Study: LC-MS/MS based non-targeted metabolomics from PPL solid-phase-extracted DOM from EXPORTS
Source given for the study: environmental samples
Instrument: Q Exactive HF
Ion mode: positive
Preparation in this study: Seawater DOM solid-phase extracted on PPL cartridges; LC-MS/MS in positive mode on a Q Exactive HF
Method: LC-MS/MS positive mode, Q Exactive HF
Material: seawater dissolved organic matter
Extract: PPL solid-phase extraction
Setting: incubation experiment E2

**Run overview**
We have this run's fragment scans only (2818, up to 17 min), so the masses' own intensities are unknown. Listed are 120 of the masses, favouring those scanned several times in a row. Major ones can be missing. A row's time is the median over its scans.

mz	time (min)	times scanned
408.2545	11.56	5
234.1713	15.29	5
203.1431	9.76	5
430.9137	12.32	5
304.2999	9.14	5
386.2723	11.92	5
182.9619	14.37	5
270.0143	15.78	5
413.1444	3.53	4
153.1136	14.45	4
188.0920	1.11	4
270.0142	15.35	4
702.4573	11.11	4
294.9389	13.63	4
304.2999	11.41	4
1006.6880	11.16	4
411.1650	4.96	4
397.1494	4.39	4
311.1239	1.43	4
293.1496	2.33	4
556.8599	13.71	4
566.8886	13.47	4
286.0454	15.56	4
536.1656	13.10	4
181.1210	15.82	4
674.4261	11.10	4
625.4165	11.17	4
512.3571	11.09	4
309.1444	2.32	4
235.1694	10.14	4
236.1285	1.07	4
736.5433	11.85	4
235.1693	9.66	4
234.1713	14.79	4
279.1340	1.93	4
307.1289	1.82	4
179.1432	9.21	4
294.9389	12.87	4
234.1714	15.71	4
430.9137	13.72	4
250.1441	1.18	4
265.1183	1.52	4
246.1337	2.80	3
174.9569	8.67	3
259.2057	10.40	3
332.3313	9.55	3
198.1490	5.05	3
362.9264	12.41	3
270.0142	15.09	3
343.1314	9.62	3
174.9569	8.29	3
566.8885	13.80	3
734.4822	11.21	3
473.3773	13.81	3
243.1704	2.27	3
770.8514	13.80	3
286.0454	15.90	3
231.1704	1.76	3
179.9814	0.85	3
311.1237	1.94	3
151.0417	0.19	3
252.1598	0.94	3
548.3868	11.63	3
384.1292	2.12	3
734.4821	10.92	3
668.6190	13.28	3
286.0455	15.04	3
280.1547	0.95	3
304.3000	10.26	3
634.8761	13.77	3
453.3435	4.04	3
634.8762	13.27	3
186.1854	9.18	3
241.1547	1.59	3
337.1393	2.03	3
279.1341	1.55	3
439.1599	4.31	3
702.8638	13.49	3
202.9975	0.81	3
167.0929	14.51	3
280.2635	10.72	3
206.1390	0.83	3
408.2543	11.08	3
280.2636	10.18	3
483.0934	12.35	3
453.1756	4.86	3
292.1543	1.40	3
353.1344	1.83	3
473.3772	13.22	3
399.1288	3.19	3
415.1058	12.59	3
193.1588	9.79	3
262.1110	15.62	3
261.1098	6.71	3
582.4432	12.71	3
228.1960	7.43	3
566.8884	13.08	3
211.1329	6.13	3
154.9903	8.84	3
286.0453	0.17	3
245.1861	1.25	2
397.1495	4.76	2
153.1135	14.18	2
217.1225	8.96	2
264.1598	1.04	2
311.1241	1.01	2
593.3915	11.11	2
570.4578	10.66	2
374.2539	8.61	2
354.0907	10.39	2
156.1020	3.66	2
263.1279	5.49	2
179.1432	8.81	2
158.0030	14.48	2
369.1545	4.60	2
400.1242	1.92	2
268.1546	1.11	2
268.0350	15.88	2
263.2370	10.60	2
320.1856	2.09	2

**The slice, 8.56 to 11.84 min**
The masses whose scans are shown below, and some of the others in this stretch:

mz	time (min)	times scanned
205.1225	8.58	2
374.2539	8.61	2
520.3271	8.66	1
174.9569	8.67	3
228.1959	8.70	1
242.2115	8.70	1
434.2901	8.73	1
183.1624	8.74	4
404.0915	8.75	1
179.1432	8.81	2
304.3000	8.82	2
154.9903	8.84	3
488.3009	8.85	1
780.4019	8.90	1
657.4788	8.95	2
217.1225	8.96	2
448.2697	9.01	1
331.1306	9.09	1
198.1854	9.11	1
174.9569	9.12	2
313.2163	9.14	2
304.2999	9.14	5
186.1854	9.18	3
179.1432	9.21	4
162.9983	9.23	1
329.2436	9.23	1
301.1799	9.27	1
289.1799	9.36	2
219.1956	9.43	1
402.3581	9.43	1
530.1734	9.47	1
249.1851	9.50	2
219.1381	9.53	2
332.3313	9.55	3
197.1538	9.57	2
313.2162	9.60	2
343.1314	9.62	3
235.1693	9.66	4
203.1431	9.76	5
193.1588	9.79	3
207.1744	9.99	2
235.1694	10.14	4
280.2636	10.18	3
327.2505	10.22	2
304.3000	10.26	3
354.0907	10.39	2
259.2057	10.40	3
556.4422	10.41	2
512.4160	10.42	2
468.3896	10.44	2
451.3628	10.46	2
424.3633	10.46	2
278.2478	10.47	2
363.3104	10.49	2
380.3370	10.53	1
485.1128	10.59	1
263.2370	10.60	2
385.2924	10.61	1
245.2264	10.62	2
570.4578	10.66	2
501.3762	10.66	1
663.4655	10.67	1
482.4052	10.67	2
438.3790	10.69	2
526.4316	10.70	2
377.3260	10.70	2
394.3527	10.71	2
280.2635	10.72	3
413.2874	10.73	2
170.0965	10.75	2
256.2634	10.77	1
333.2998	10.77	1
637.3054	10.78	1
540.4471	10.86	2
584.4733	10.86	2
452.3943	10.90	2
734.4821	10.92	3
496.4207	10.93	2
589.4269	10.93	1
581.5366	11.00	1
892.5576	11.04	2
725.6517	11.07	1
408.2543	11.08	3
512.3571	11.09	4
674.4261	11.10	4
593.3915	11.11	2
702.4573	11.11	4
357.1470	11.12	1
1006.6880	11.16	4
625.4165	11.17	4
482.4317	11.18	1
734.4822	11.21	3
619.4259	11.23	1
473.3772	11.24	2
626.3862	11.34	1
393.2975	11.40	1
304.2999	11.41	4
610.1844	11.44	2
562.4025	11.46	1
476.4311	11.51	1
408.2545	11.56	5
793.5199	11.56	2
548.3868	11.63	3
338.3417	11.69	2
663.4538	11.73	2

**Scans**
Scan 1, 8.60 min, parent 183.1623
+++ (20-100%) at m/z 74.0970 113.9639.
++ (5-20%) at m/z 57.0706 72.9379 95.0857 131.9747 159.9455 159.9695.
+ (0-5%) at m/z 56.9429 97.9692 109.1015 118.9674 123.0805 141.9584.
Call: By mass alone: 74.0970 C4H12N+.

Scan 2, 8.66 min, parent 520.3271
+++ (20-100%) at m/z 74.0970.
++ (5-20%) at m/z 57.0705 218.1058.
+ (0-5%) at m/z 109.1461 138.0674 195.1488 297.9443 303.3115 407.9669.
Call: By mass alone: 74.0970 C4H12N+, 57.0705 C4H9+.

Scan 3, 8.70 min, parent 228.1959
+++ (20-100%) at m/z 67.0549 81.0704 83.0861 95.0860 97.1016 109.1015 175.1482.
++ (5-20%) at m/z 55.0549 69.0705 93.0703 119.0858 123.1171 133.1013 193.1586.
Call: Ion formula C13H26NO2+; adduct and structure open.
Peak formulas, by exact mass:
55.0549 C4H7+ (C9H19NO2 lost)
67.0549 C5H7+ (C8H19NO2 lost)
69.0705 C5H9+ (C8H17NO2 lost)
81.0704 C6H9+ (C7H17NO2 lost)
83.0861 C6H11+ (C7H15NO2 lost)
93.0703 C7H9+
95.0860 C7H11+ (C6H15NO2 lost)
97.1016 C7H13+ (C6H13NO2 lost)
109.1015 C8H13+ (C5H13NO2 lost)
119.0858 C9H11+
123.1171 C9H15+ (C4H11NO2 lost)
133.1013 C10H13+
175.1482 C13H19+ (2 H2O + NH3 lost)
193.1586 C13H21O+ (H2O + NH3 lost)

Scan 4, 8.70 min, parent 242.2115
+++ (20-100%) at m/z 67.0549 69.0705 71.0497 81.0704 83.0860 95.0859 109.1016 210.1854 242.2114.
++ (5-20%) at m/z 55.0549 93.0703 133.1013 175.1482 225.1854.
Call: Ion formula C14H28NO2+; adduct and structure open.
Peak formulas, by exact mass:
55.0549 C4H7+ (C10H21NO2 lost)
67.0549 C5H7+ (C9H21NO2 lost)
69.0705 C5H9+ (C9H19NO2 lost)
71.0497 C4H7O+ (C10H21NO lost)
81.0704 C6H9+ (C8H19NO2 lost)
83.0860 C6H11+ (C8H17NO2 lost)
93.0703 C7H9+
95.0859 C7H11+ (C7H17NO2 lost)
109.1016 C8H13+ (C6H15NO2 lost)
133.1013 C10H13+
175.1482 C13H19+
210.1854 C13H24NO+ (CH4O lost)
225.1854 C14H25O2+ (NH3 lost)
242.2114 C14H28NO2+ precursor

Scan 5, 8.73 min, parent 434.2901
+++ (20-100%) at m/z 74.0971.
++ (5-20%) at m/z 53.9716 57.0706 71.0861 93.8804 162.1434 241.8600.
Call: Ion formula probably C25H40NO5+. This ion alone may not settle the call.
Peak formulas, by exact mass:
57.0706 C4H9+
71.0861 C5H11+
74.0971 C4H12N+

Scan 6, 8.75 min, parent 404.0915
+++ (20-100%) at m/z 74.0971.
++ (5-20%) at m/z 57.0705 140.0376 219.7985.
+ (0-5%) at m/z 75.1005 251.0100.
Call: Ranked ion formulas (unconfirmed): C18H18N3O6S+, score 0.74. The first would be C18H17N3O6S as [M+H]+. Assuming C18H18N3O6S+: peaks explained: 140.0376 C3H10NO3S+, 57.0705 C4H9+.

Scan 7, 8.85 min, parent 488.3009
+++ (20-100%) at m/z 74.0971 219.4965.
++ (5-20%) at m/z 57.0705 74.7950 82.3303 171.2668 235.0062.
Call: Ion formula probably C28H42NO6+.
Peak formulas, by exact mass:
57.0705 C4H9+
74.0971 C4H12N+

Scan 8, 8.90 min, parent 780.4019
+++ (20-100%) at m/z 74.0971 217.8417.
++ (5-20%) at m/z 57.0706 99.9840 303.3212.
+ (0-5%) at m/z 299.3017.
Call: By mass alone: 74.0971 C4H12N+, 57.0706 C4H9+.

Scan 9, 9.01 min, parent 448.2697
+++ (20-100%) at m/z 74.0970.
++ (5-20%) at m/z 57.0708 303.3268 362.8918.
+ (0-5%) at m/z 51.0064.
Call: By mass alone: 74.0970 C4H12N+. Ranked ion formulas (unconfirmed): C25H38NO6+, score 0.39.

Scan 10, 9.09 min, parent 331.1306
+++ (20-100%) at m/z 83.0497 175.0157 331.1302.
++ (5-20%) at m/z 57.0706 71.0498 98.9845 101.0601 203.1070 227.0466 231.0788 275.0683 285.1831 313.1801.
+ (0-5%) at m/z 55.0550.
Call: Mass differences fit C4H8 to 275.0683. Ranked ion formulas (unconfirmed): C15H24O6P+, score 0.71; C20H20NaO3+, score 0.14. The first would be C15H23O6P as [M+H]+. Assuming C15H24O6P+: peaks explained: 275.0683 C11H16O6P+, 231.0788 C10H16O4P+, 227.0466 C10H12O4P+, 203.1070 C13H15O2+, 175.0157 C6H8O4P+, 101.0601 C5H9O2+, 98.9845 H4O4P+, 83.0497 C5H7O+, 71.0498 C4H7O+, 57.0706 C4H9+, 55.0550 C4H7+.

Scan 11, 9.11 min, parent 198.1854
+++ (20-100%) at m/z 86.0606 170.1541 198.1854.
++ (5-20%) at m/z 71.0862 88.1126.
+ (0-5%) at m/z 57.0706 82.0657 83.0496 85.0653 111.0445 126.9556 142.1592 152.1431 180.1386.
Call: C12H24NO+; most likely C12H23NO as [M+H]+. No structure assigned.
Peak formulas, by exact mass:
57.0706 C4H9+ (C8H15NO lost)
71.0862 C5H11+ (C7H13NO lost)
83.0496 C5H7O+ (C7H17N lost)
85.0653 C5H9O+ (C7H15N lost)
86.0606 C4H8NO+ (C8H16 lost)
88.1126 C5H14N+ (C7H10O lost)
142.1592 C9H20N+ (C3H4O lost)
152.1431 C10H18N+ (C2H6O lost)
170.1541 C10H20NO+ (C2H4 lost)
198.1854 C12H24NO+ precursor
Chance of each structure:
N-Octyl-2-pyrrolidone, CCCCCCCCN1CCCC1=O as [M+H]+ (8%)
4-(octylamino)butanoic acid, CCCCCCCCNCCCC(=O)O as [M+H-H2O]+ (6%)
none of these (86%)

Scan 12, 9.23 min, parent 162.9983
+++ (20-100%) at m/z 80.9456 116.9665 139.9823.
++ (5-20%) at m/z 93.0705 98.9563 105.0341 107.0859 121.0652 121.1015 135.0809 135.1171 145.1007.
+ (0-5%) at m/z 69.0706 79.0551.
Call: Likely inorganic or metal-containing ion. A better scan would help confirm this.

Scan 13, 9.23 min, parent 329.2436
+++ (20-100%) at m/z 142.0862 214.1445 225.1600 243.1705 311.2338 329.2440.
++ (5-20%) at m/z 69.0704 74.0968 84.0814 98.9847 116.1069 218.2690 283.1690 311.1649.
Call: C17H33N2O4+; most likely C17H32N2O4 as [M+H]+. No structure assigned.
Peak formulas, by exact mass:
69.0704 C5H9+
74.0968 C4H12N+
84.0814 C5H10N+
116.1069 C6H14NO+
142.0862 C7H12NO2+ (C10H21NO2 lost)
214.1445 C11H20NO3+ (C6H13NO lost)
225.1600 C12H21N2O2+ (C5H12O2 lost)
243.1705 C12H23N2O3+ (C5H10O lost)
311.2338 C17H31N2O3+ (H2O lost)
329.2440 C17H33N2O4+ precursor

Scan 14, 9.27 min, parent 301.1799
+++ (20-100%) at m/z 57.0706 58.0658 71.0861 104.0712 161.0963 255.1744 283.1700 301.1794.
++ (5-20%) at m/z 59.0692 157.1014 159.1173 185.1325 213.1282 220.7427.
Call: Ion formula C19H25O3+; adduct and structure open.
Peak formulas, by exact mass:
57.0706 C4H9+
71.0861 C5H11+
157.1014 C12H13+ (C7H12O3 lost)
159.1173 C12H15+ (C7H10O3 lost)
161.0963 C11H13O+ (C8H12O2 lost)
185.1325 C14H17+ (C5H8O3 lost)
213.1282 C15H17O+ (C4H8O2 lost)
255.1744 C18H23O+ (CH2O2 lost)
283.1700 C19H23O2+ (H2O lost)
301.1794 C19H25O3+ precursor

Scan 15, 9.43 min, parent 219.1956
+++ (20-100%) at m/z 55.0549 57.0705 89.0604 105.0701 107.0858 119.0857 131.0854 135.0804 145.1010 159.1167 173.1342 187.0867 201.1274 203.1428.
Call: Ion formula C12H27O3+; adduct and structure open.

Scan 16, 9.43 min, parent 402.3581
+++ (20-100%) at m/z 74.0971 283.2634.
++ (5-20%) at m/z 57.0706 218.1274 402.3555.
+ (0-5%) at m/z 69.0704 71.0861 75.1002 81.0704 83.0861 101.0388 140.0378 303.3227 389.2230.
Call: Ion formula probably C23H48NO4+.
Peak formulas, by exact mass:
57.0706 C4H9+
71.0861 C5H11+
74.0971 C4H12N+
283.2634 C18H35O2+ (C5H13NO2 lost)
402.3555 C23H48NO4+ precursor

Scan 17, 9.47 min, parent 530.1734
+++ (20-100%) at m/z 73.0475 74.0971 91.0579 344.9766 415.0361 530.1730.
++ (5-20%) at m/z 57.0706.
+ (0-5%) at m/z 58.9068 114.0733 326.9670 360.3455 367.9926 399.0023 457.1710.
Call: By mass alone: 74.0971 C4H12N+, 57.0706 C4H9+.

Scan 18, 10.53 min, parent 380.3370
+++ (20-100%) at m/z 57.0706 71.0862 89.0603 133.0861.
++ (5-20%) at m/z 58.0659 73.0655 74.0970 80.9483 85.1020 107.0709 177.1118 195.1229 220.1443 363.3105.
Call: [M+NH4]+ of C20H42O5; probably 3,6,9,12-Tetraoxatetracosan-1-ol, CCCCCCCCCCCCOCCOCCOCCOCCO or a near isomer.
Peak formulas, by exact mass:
57.0706 C4H9+
71.0862 C5H11+
73.0655 C4H9O+
85.1020 C6H13+
107.0709 C4H11O3+
195.1229 C8H19O5+ (C12H27N lost)
363.3105 C20H43O5+ (NH3 lost)

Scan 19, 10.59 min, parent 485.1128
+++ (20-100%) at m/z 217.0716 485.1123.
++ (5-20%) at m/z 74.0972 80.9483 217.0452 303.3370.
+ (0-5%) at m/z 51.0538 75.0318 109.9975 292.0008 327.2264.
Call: Ion formula probably C23H21F3N2NaO3S+. This ion alone may not settle the call.
Peak formulas, by exact mass:
74.0972 C4H12N+
217.0716 C7H15F2O3S+
485.1123 C23H21F3N2NaO3S+ precursor

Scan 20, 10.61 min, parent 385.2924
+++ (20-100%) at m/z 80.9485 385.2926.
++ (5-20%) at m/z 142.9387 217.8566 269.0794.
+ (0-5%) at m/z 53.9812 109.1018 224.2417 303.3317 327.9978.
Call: Comes out with scan 18, and the two masses fit one molecule, C20H42O5, as [M+NH4]+ there and [M+Na]+ here. So this ion is probably C20H42NaO5+.

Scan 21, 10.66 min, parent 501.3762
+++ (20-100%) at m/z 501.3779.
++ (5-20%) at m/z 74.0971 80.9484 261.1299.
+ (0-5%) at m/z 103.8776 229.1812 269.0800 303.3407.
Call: Ion formula probably C26H54NaO7+. This ion alone may not settle the call.

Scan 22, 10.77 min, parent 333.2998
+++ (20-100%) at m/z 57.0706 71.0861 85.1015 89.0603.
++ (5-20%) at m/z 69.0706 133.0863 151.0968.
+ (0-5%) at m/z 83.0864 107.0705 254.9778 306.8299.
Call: [M+H]+ of C19H40O4; a weak lead is 2-[2-(2-tridecoxyethoxy)ethoxy]ethanol, CCCCCCCCCCCCCOCCOCCOCCO or something close to it.
Peak formulas, by exact mass:
57.0706 C4H9+
69.0706 C5H9+
71.0861 C5H11+
85.1015 C6H13+
107.0705 C4H11O3+
151.0968 C6H15O4+ (C13H26 lost)

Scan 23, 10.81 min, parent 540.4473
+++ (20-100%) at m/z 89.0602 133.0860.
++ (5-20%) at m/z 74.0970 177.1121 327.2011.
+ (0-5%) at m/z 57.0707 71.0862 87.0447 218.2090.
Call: [M+NH4]+ of C28H58O8; a weak lead is CCCCCCCCCCCCCCOCCOCCOCCOCCOCCOCCOCCO or something close to it.

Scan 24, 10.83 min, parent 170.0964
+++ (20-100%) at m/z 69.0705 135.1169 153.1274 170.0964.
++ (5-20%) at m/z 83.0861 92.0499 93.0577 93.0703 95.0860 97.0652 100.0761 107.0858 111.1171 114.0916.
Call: Ion formula C12H12N+; adduct and structure open.

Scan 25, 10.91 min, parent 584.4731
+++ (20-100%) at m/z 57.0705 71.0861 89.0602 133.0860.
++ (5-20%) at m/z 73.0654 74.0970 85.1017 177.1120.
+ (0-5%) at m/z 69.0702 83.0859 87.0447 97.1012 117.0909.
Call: [M+NH4]+ of C30H62O9; a weak lead is CCCCCCCCCCCCCCOCCOCCOCCOCCOCCOCCOCCOCCO or something close to it.
Peak formulas, by exact mass:
57.0705 C4H9+
71.0861 C5H11+
73.0654 C4H9O+
85.1017 C6H13+
87.0447 C4H7O2+
89.0602 C4H9O2+
133.0860 C6H13O3+
177.1120 C8H17O4+

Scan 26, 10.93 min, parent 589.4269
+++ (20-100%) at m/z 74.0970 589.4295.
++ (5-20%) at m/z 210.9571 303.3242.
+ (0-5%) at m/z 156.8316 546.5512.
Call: Elutes with scan 25, and the two masses fit one molecule, C30H62O9, as [M+NH4]+ there and [M+Na]+ here. That would make the ion C30H62NaO9+.

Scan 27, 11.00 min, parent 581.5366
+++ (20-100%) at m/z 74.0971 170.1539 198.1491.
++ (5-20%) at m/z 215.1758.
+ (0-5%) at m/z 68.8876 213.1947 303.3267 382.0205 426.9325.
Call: By mass alone: 74.0971 C4H12N+. Ranked ion formulas (unconfirmed): C34H69N4O3+, score 0.41.

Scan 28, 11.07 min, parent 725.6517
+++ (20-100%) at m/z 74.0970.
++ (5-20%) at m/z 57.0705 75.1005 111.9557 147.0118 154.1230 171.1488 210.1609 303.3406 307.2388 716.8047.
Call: By mass alone: 154.1230 C9H16NO+, 74.0970 C4H12N+, 57.0705 C4H9+.

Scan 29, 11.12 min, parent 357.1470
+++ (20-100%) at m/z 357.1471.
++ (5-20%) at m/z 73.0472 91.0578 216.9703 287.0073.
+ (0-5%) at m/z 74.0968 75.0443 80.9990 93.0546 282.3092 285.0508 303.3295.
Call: By mass alone: 93.0546 C3H9O3+, 75.0443 C3H7O2+, 74.0968 C4H12N+.

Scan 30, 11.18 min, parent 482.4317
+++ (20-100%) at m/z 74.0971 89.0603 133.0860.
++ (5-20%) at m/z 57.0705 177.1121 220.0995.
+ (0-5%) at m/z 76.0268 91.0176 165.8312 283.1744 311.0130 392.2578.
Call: By mass alone: 133.0860 C6H13O3+, 89.0603 C4H9O2+, 74.0971 C4H12N+, 57.0705 C4H9+.

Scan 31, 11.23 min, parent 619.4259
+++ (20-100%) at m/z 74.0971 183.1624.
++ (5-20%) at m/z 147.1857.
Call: By mass alone: 74.0971 C4H12N+. Ranked ion formulas (unconfirmed): C42H55N2O2+, score 0.55. The first would be C42H54N2O2 as [M+H]+.

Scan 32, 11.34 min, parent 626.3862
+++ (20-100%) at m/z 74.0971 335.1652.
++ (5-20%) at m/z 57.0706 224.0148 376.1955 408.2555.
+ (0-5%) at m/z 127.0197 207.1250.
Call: By mass alone: 74.0971 C4H12N+, 57.0706 C4H9+.

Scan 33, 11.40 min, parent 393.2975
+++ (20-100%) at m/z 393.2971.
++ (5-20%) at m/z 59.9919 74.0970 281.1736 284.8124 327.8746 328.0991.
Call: Ion formula C22H42NaO4+; adduct and structure open. This ion alone may not settle the call.

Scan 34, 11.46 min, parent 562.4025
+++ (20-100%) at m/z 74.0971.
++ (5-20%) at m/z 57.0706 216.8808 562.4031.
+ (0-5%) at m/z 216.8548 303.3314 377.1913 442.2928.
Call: By mass alone: 74.0971 C4H12N+, 57.0706 C4H9+.

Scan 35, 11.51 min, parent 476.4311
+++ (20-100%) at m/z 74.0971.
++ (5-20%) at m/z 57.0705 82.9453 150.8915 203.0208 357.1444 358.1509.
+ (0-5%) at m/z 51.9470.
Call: By mass alone: 74.0971 C4H12N+, 57.0705 C4H9+. Ranked ion formulas (unconfirmed): C27H58NO5+, score 0.61.

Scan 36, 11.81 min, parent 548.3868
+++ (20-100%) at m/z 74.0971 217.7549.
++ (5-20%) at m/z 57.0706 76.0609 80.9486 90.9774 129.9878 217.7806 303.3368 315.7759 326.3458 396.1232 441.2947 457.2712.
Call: By mass alone: 74.0971 C4H12N+, 57.0706 C4H9+.

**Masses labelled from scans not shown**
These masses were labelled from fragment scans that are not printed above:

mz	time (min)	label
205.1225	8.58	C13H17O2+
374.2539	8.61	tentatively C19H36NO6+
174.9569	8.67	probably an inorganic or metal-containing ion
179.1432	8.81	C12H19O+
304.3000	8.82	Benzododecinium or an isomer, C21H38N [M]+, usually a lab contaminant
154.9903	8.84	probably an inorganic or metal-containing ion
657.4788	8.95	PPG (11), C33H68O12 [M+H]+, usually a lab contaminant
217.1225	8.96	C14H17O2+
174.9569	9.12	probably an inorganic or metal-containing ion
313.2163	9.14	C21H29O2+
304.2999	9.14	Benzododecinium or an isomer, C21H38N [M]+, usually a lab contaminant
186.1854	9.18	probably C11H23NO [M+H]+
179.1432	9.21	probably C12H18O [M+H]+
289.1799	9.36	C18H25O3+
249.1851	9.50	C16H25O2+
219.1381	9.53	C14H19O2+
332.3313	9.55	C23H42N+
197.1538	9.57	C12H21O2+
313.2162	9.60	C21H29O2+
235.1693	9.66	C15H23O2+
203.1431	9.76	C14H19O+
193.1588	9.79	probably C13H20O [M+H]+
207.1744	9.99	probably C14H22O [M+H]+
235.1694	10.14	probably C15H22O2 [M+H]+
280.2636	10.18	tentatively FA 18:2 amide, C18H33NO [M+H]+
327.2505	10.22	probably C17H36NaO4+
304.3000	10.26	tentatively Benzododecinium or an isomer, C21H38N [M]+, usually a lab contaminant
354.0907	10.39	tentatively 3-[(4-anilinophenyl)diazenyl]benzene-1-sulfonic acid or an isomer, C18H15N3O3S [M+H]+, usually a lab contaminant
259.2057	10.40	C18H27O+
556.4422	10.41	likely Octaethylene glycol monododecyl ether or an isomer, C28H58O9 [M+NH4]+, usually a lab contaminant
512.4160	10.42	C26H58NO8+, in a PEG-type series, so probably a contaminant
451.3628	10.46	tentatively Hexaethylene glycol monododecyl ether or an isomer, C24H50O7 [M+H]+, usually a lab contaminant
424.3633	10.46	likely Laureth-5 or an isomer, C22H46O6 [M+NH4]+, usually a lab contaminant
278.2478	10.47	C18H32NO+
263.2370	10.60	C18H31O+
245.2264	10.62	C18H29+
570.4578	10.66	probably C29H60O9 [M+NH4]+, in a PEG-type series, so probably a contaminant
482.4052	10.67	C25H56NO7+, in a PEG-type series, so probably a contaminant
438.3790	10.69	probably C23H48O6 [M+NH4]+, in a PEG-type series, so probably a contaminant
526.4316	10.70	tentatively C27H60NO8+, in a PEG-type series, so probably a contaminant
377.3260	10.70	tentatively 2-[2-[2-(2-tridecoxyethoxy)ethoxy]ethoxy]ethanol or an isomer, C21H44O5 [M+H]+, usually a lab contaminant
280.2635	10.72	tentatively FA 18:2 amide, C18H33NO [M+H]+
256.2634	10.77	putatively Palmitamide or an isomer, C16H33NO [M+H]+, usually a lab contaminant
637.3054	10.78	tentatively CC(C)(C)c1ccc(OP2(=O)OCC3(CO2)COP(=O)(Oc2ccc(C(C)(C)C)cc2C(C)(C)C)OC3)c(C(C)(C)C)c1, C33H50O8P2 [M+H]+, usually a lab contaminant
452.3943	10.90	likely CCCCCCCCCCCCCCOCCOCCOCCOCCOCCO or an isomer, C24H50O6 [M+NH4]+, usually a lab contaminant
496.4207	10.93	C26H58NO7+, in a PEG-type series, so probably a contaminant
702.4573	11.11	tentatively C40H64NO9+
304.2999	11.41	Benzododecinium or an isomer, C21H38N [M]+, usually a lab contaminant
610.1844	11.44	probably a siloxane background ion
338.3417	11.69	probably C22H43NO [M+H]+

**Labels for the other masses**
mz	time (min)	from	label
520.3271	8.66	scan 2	unlabelled
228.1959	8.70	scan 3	C13H26NO2+
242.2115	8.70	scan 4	C14H28NO2+
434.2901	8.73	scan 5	tentatively C25H40NO5+
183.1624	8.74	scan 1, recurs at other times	unlabelled (perhaps background, or a peak's tail)
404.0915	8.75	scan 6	unlabelled
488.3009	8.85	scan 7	tentatively C28H42NO6+
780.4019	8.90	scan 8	unlabelled
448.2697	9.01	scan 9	unlabelled
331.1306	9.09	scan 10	unlabelled
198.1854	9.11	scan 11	probably C12H23NO [M+H]+
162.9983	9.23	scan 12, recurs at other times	probably an inorganic or metal-containing ion (perhaps background, or a peak's tail)
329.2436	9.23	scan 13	probably C17H32N2O4 [M+H]+
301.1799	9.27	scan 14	C19H25O3+
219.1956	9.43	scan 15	probably C12H27O3+
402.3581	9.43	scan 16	tentatively C23H48NO4+
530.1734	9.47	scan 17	unlabelled
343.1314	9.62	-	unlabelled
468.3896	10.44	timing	probably [M+NH4]+ of the molecule that gives 451.3628 (tentatively Hexaethylene glycol monododecyl ether or an isomer), usually a lab contaminant
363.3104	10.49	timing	probably [M+H]+ of the molecule that gives 380.3370 (likely 3,6,9,12-Tetraoxatetracosan-1-ol or an isomer), usually a lab contaminant
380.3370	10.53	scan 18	likely 3,6,9,12-Tetraoxatetracosan-1-ol or an isomer, C20H42O5 [M+NH4]+, usually a lab contaminant
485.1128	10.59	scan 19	tentatively C23H21F3N2NaO3S+
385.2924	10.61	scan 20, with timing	probably [M+Na]+ of the molecule that gives 380.3370 (likely 3,6,9,12-Tetraoxatetracosan-1-ol or an isomer), usually a lab contaminant
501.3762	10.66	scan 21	tentatively C26H54NaO7+
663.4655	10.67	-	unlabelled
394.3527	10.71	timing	probably [M+NH4]+ of the molecule that gives 377.3260 (C21H44O5), usually a lab contaminant
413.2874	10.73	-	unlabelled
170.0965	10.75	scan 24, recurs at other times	probably C12H12N+ (perhaps background, or a peak's tail)
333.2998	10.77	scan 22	tentatively 2-[2-(2-tridecoxyethoxy)ethoxy]ethanol or an isomer, C19H40O4 [M+H]+, usually a lab contaminant
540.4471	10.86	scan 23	tentatively CCCCCCCCCCCCCCOCCOCCOCCOCCOCCOCCOCCO or an isomer, C28H58O8 [M+NH4]+, usually a lab contaminant
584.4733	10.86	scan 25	tentatively CCCCCCCCCCCCCCOCCOCCOCCOCCOCCOCCOCCOCCO or an isomer, C30H62O9 [M+NH4]+, usually a lab contaminant
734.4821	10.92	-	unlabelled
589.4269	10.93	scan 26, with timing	probably [M+Na]+ of the molecule that gives 584.4733 (tentatively CCCCCCCCCCCCCCOCCOCCOCCOCCOCCOCCOCCOCCO or an isomer), usually a lab contaminant
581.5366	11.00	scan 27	unlabelled
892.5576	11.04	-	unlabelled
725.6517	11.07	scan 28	unlabelled
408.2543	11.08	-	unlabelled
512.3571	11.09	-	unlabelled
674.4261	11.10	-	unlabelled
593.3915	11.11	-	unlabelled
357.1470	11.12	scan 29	unlabelled
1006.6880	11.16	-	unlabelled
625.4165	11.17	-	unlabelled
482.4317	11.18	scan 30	unlabelled
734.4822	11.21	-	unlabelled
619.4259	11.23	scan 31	unlabelled
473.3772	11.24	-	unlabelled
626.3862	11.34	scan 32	unlabelled
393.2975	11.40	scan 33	probably C22H42NaO4+
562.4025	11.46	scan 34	unlabelled
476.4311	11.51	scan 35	unlabelled
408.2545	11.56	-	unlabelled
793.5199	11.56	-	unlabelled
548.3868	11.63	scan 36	unlabelled
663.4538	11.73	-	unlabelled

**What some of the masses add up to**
- At 10.46 min, 2 masses probably come from one molecule, tentatively Hexaethylene glycol monododecyl ether or an isomer (C24H50O7), usually a lab contaminant: 451.3628 [M+H]+ and 468.3896 [M+NH4]+.
- At 10.53 min, 3 masses probably come from one molecule, likely 3,6,9,12-Tetraoxatetracosan-1-ol or an isomer (C20H42O5), usually a lab contaminant: 380.3370 [M+NH4]+, 363.3104 [M+H]+ and 385.2924 [M+Na]+.
- At 10.70 min, 2 masses probably come from one molecule, tentatively 2-[2-[2-(2-tridecoxyethoxy)ethoxy]ethoxy]ethanol or an isomer (C21H44O5), usually a lab contaminant: 377.3260 [M+H]+ and 394.3527 [M+NH4]+.
- At 10.86 min, 2 masses probably come from one molecule, tentatively CCCCCCCCCCCCCCOCCOCCOCCOCCOCCOCCOCCOCCO or an isomer (C30H62O9), usually a lab contaminant: 584.4733 [M+NH4]+ and 589.4269 [M+Na]+.